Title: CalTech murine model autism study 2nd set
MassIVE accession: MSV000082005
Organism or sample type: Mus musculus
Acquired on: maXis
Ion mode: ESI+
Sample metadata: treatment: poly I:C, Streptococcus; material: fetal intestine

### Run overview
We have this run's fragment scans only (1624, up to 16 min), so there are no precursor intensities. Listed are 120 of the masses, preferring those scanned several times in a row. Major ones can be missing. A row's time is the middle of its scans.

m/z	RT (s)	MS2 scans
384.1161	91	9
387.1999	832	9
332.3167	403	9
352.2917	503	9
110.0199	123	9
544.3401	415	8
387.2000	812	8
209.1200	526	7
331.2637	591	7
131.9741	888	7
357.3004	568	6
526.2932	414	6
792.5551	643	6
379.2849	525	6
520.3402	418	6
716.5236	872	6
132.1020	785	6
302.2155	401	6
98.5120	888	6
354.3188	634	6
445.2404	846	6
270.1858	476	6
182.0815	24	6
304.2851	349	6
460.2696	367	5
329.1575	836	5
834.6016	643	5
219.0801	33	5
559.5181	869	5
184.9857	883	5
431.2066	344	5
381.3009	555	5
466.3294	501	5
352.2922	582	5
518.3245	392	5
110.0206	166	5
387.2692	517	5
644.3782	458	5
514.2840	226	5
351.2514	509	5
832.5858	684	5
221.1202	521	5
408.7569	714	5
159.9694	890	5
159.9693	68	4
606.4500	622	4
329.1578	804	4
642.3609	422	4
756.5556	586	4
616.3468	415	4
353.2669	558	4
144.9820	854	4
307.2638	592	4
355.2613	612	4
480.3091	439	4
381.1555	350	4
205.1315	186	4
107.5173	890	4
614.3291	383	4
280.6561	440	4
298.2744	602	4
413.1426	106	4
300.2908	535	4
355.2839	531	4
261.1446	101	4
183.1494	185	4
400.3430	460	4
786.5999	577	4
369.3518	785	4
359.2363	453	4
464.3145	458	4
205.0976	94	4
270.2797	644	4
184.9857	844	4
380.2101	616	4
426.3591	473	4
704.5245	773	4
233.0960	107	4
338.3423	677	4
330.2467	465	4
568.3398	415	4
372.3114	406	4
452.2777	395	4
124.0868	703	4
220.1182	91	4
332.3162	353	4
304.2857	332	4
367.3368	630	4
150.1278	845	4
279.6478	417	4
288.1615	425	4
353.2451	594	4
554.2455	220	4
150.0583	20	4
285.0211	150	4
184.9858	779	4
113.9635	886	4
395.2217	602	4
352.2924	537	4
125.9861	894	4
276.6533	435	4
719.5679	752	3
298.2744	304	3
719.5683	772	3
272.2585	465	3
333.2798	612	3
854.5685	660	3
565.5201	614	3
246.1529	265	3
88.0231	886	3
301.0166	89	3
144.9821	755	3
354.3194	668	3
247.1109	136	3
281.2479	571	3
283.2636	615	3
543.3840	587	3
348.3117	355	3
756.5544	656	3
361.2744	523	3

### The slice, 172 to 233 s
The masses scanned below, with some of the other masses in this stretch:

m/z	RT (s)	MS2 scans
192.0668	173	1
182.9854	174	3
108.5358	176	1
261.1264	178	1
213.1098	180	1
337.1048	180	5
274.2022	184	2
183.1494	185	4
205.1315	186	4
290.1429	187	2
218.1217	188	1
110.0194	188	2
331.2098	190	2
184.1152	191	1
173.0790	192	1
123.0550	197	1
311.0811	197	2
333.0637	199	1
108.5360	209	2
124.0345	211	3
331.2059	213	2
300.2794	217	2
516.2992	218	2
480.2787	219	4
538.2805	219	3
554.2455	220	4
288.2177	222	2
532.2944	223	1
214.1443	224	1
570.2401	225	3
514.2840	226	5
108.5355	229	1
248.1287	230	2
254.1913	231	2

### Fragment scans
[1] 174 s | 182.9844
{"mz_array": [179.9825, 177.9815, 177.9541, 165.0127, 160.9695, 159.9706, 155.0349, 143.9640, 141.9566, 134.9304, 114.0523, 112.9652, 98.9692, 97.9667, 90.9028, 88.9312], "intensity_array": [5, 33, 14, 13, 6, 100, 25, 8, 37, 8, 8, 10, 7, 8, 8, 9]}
Reads as inorganic or metal-containing ion.

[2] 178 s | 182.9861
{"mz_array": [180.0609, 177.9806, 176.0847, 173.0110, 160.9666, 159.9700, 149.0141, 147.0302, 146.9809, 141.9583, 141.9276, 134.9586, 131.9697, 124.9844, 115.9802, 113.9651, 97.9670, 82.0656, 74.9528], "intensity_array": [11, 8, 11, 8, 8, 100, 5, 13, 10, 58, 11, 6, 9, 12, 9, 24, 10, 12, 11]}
Reads as inorganic or metal-containing ion.

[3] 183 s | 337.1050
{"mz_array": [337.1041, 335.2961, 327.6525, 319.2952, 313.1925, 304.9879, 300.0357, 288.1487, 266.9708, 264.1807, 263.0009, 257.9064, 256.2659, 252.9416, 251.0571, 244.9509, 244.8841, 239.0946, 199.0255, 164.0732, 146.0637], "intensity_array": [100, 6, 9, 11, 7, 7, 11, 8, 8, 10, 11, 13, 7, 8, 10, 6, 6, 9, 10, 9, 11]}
Composition C18H18NaO5+; not identified further. This ion alone may not settle the call.

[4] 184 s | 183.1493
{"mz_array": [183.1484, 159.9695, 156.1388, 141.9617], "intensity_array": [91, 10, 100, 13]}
Mass differences fit HCN to 156.1388. C10H19N2O+; most likely C10H18N2O as [M+H]+. No structure assigned. This scan alone may not settle the call.

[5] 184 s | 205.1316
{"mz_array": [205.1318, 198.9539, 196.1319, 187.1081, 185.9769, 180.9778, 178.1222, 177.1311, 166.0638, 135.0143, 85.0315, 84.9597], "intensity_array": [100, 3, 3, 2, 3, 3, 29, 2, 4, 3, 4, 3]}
Appears at about the same time as scan 4, and together they fit one molecule, C10H18N2O, as [M+H]+ there and [M+Na]+ here. That would make the ion C10H18N2NaO+.

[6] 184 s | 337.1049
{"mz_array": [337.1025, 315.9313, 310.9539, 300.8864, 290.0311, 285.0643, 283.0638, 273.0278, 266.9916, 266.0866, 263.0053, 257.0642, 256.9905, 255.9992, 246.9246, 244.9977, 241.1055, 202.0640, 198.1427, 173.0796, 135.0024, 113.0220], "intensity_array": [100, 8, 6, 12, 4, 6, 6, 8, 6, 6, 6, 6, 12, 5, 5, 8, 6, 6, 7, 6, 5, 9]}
Composition C18H18NaO5+; not identified further. This ion alone may not settle the call.

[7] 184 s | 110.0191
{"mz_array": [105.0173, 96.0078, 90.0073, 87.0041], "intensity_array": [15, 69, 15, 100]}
Reads as inorganic or metal-containing ion. This scan alone may not settle the call.

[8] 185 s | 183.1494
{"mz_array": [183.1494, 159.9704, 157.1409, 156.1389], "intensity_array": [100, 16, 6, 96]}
Mass differences fit HCN to 156.1389. C10H19N2O+; most likely C10H18N2O as [M+H]+. No structure assigned. This scan alone may not settle the call.

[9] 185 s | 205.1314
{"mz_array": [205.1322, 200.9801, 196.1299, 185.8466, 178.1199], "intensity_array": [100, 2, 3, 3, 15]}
Comes out with scan 4, and together they fit one molecule, C10H18N2O, as [M+H]+ there and [M+Na]+ here. So this ion is probably C10H18N2NaO+.

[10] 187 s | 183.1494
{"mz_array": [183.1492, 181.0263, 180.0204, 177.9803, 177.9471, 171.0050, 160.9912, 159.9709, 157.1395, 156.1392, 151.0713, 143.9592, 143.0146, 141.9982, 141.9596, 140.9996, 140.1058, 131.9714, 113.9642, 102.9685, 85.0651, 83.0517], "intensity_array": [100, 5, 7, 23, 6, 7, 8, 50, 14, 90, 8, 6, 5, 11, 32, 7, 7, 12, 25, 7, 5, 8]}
Mass differences fit HCN to 156.1392. Composition C10H19N2O+; not identified further. This scan alone may not settle the call.

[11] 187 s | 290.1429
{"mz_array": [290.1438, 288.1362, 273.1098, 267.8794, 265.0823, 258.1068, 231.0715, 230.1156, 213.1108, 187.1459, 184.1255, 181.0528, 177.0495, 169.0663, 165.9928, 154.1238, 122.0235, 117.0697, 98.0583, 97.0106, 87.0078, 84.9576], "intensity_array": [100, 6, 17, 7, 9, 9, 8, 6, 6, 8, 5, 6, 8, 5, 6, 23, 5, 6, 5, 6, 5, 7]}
By mass alone: 117.0697 C9H9+, 87.0078 C3H3O3+.

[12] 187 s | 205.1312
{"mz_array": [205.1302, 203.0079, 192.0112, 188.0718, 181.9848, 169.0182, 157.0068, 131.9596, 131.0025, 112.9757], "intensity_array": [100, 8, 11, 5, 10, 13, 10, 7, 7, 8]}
Elutes with scan 4, and together they fit one molecule, C10H18N2O, as [M+H]+ there and [M+Na]+ here. The ion is then C10H18N2NaO+.

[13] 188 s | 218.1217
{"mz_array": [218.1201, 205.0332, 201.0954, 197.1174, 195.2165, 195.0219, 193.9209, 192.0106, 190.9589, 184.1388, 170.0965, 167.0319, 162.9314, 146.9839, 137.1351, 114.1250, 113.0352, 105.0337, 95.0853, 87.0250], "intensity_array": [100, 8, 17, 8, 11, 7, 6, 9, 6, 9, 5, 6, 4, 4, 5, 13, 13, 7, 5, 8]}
Mass differences fit NH3 to 201.0954. By mass alone: 95.0853 C7H11+.

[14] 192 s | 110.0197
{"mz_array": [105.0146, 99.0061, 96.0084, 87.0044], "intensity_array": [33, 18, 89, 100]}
Reads as inorganic or metal-containing ion. This scan alone may not settle the call.

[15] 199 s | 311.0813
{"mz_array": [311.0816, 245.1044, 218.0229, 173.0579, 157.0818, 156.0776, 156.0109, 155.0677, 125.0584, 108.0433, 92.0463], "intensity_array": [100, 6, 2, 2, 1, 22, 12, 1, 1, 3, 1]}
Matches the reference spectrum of Sulfadimethoxine. Formula C12H14N4O4S, ion [M+H]+, structure COc1cc(NS(=O)(=O)c2ccc(N)cc2)nc(OC)n1. Belongs to Benzenoids / Benzene and substituted derivatives.

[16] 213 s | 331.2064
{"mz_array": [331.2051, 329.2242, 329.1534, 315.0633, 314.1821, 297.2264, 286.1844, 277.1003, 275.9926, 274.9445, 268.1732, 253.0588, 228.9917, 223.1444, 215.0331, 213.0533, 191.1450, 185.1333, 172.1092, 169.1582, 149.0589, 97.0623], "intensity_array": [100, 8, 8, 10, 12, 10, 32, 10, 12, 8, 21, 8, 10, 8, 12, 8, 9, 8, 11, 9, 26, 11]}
Mass differences fit CH3NO to 286.1844. Ranked ion formulas (unconfirmed): C16H31N2O3S+ 0.14.

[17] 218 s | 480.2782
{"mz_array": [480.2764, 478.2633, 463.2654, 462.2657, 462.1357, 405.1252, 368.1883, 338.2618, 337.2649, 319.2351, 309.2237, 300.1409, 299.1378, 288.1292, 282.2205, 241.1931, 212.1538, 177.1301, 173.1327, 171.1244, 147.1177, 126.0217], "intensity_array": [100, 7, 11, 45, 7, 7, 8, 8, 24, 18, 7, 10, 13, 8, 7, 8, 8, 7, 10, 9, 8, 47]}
Mass differences fit H2O to 462.2657. Best ion formula, uncertain: C26H42NO5S+. May be an in-source fragment.

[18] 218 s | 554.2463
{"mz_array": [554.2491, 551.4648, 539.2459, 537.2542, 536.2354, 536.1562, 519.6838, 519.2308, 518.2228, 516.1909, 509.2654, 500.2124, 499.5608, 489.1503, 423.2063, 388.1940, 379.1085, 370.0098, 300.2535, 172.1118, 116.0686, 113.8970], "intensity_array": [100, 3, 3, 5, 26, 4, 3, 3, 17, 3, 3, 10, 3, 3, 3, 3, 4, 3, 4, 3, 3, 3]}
Mass differences fit H2O to 536.2354, 2 H2O to 518.2228, 3 H2O to 500.2124. By mass alone: 172.1118 C12H14N+.

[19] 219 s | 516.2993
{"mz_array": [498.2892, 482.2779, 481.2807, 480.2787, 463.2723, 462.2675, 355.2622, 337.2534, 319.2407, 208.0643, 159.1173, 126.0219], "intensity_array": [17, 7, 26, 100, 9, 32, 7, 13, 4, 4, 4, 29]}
[M+H]+ of taurohyocholic acid (C26H45NO7S); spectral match. CC(CCC(=O)NCCS(=O)(=O)O)C1CCC2C3C(O)C(O)C4CC(O)CCC4(C)C3CCC12C Alternative with the same formula: Taurocholic acid (CC(CCC(=O)NCCS(=O)(=O)O)C1CCC2C3C(O)CC4CC(O)CCC4(C)C3CC(O)C12C). Class: Lipids and lipid-like molecules / Steroids and steroid derivatives.

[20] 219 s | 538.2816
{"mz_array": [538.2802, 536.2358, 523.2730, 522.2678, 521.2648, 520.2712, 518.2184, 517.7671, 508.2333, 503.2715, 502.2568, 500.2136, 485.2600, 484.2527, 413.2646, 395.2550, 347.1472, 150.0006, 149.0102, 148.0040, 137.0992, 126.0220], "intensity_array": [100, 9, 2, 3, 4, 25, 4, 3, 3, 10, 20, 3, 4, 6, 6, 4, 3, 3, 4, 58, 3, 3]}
Elutes with scan 19, and the two masses fit one molecule, C26H45NO7S, as [M+H]+ there and [M+Na]+ here. The ion is then C26H45NNaO7S+.

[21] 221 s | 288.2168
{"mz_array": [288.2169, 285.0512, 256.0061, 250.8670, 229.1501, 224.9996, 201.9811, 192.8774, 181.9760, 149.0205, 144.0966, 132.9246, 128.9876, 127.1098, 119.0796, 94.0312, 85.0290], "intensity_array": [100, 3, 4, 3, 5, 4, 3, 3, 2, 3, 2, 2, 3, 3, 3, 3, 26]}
Composition C15H30NO4+; not identified further.

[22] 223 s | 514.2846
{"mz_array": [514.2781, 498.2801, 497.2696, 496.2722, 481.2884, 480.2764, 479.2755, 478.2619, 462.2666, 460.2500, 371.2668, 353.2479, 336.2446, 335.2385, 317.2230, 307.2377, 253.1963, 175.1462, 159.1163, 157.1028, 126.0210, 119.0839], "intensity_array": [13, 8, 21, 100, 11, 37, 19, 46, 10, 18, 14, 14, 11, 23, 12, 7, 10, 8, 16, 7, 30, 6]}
Mass differences fit H2O to 496.2722, 2 H2O to 478.2619. C26H44NO7S+; most likely C26H43NO7S as [M+H]+. No structure assigned.
Structure candidates for C26H43NO7S [M+H]+, most likely first: CC(CCC(=O)NCCS(=O)(=O)O)C1CCC2C3C(=O)C(O)C4CC(O)CCC4(C)C3CCC12C (in silico): 0.11 | 7-oxo-taurodeoxycholate, CC(CCC(=O)NCCS(=O)(=O)O)C1CCC2C3C(=O)CC4CC(O)CCC4(C)C3CC(O)C12C: 0.09 | none of these: 0.80

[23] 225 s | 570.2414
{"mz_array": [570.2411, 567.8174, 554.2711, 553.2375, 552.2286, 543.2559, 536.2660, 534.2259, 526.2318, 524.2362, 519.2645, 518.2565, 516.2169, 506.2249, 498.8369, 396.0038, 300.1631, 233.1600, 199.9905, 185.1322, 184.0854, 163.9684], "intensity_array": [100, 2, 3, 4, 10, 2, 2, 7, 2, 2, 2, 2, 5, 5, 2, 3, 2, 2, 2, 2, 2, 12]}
Mass differences fit H2O to 552.2286, CH2O2 to 524.2362, CH2O2 + H2O to 506.2249.

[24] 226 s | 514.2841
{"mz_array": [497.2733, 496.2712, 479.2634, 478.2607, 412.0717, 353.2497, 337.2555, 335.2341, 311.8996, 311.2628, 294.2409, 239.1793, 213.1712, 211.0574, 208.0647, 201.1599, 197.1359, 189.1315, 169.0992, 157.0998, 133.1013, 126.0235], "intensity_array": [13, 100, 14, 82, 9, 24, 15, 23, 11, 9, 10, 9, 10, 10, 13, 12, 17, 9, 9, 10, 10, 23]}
Mass differences fit H2O to 496.2712, 2 H2O to 478.2607. C26H44NO7S+; most likely C26H43NO7S as [M+H]+. No structure assigned. Class: Steroids and steroid derivatives.
Structure candidates for C26H43NO7S [M+H]+, most likely first: 7-oxo-taurodeoxycholate, CC(CCC(=O)NCCS(=O)(=O)O)C1CCC2C3C(=O)CC4CC(O)CCC4(C)C3CC(O)C12C: 0.19 | none of these: 0.81

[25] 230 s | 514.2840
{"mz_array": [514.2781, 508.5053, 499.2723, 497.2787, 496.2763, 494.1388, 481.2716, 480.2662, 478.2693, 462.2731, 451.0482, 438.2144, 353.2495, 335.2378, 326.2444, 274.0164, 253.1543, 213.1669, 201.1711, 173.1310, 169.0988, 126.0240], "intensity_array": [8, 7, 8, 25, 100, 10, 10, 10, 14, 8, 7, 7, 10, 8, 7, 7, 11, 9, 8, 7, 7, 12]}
Best ion formula, uncertain: C26H44NO7S+.

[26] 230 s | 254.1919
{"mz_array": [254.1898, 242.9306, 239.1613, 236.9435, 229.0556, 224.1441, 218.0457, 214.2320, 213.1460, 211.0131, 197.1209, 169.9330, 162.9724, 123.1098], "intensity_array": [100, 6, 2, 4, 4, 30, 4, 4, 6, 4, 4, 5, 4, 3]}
Best ion formula, uncertain: C18H24N+. This scan alone may not settle the call.

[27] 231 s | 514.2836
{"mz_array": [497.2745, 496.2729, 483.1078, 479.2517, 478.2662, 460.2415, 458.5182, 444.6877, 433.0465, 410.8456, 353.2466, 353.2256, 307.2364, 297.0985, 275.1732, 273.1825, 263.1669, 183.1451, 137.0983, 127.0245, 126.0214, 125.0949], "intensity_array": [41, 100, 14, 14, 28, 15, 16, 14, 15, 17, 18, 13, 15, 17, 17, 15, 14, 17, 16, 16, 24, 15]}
Mass differences fit H2O to 496.2729. Best ion formula, uncertain: C26H44NO7S+.

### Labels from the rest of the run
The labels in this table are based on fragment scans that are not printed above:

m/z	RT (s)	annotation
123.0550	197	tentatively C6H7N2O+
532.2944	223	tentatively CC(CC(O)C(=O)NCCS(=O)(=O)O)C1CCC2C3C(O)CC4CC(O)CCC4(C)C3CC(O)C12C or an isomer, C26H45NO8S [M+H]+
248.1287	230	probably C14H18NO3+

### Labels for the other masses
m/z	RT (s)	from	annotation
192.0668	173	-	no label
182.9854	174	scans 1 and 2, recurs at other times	probably an inorganic or metal-containing ion (perhaps background, or a peak's tail)
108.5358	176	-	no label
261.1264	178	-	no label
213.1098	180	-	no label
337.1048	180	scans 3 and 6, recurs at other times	probably C18H18NaO5+ (perhaps background, or a peak's tail)
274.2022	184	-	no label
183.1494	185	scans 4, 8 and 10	probably C10H18N2O [M+H]+
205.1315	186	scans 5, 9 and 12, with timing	probably [M+Na]+ of the molecule that gives 183.1494 (C10H18N2O)
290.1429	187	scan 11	no label
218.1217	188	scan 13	no label
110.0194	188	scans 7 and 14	probably an inorganic or metal-containing ion
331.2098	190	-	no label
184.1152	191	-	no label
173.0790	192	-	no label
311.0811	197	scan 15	putatively Sulfadimethoxine, C12H14N4O4S [M+H]+, often an added standard
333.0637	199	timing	probably [M+Na]+ of the molecule that gives 311.0811 (putatively Sulfadimethoxine), often an added standard
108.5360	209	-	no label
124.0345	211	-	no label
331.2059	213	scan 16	no label
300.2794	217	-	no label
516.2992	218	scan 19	putatively taurohyocholic acid or an isomer, C26H45NO7S [M+H]+
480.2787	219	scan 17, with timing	probably [M+H-2H2O]+ of the molecule that gives 516.2992 (putatively taurohyocholic acid or an isomer)
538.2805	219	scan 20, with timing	probably [M+Na]+ of the molecule that gives 516.2992 (putatively taurohyocholic acid or an isomer)
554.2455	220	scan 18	no label
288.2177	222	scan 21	probably C15H30NO4+
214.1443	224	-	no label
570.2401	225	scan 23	no label
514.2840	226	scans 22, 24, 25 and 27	probably C26H43NO7S [M+H]+
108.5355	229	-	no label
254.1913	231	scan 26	tentatively C18H24N+

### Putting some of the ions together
- At 185 s, 2 masses probably come from one molecule, C10H18N2O: 183.1494 [M+H]+ and 205.1315 [M+Na]+.
- At 197 s, 2 masses probably come from one molecule, putatively Sulfadimethoxine (C12H14N4O4S), often an added standard: 311.0811 [M+H]+ and 333.0637 [M+Na]+.
- At 218 s, 3 masses probably come from one molecule, putatively taurohyocholic acid or an isomer (C26H45NO7S): 516.2992 [M+H]+, 538.2805 [M+Na]+ and 480.2787 [M+H-2H2O]+.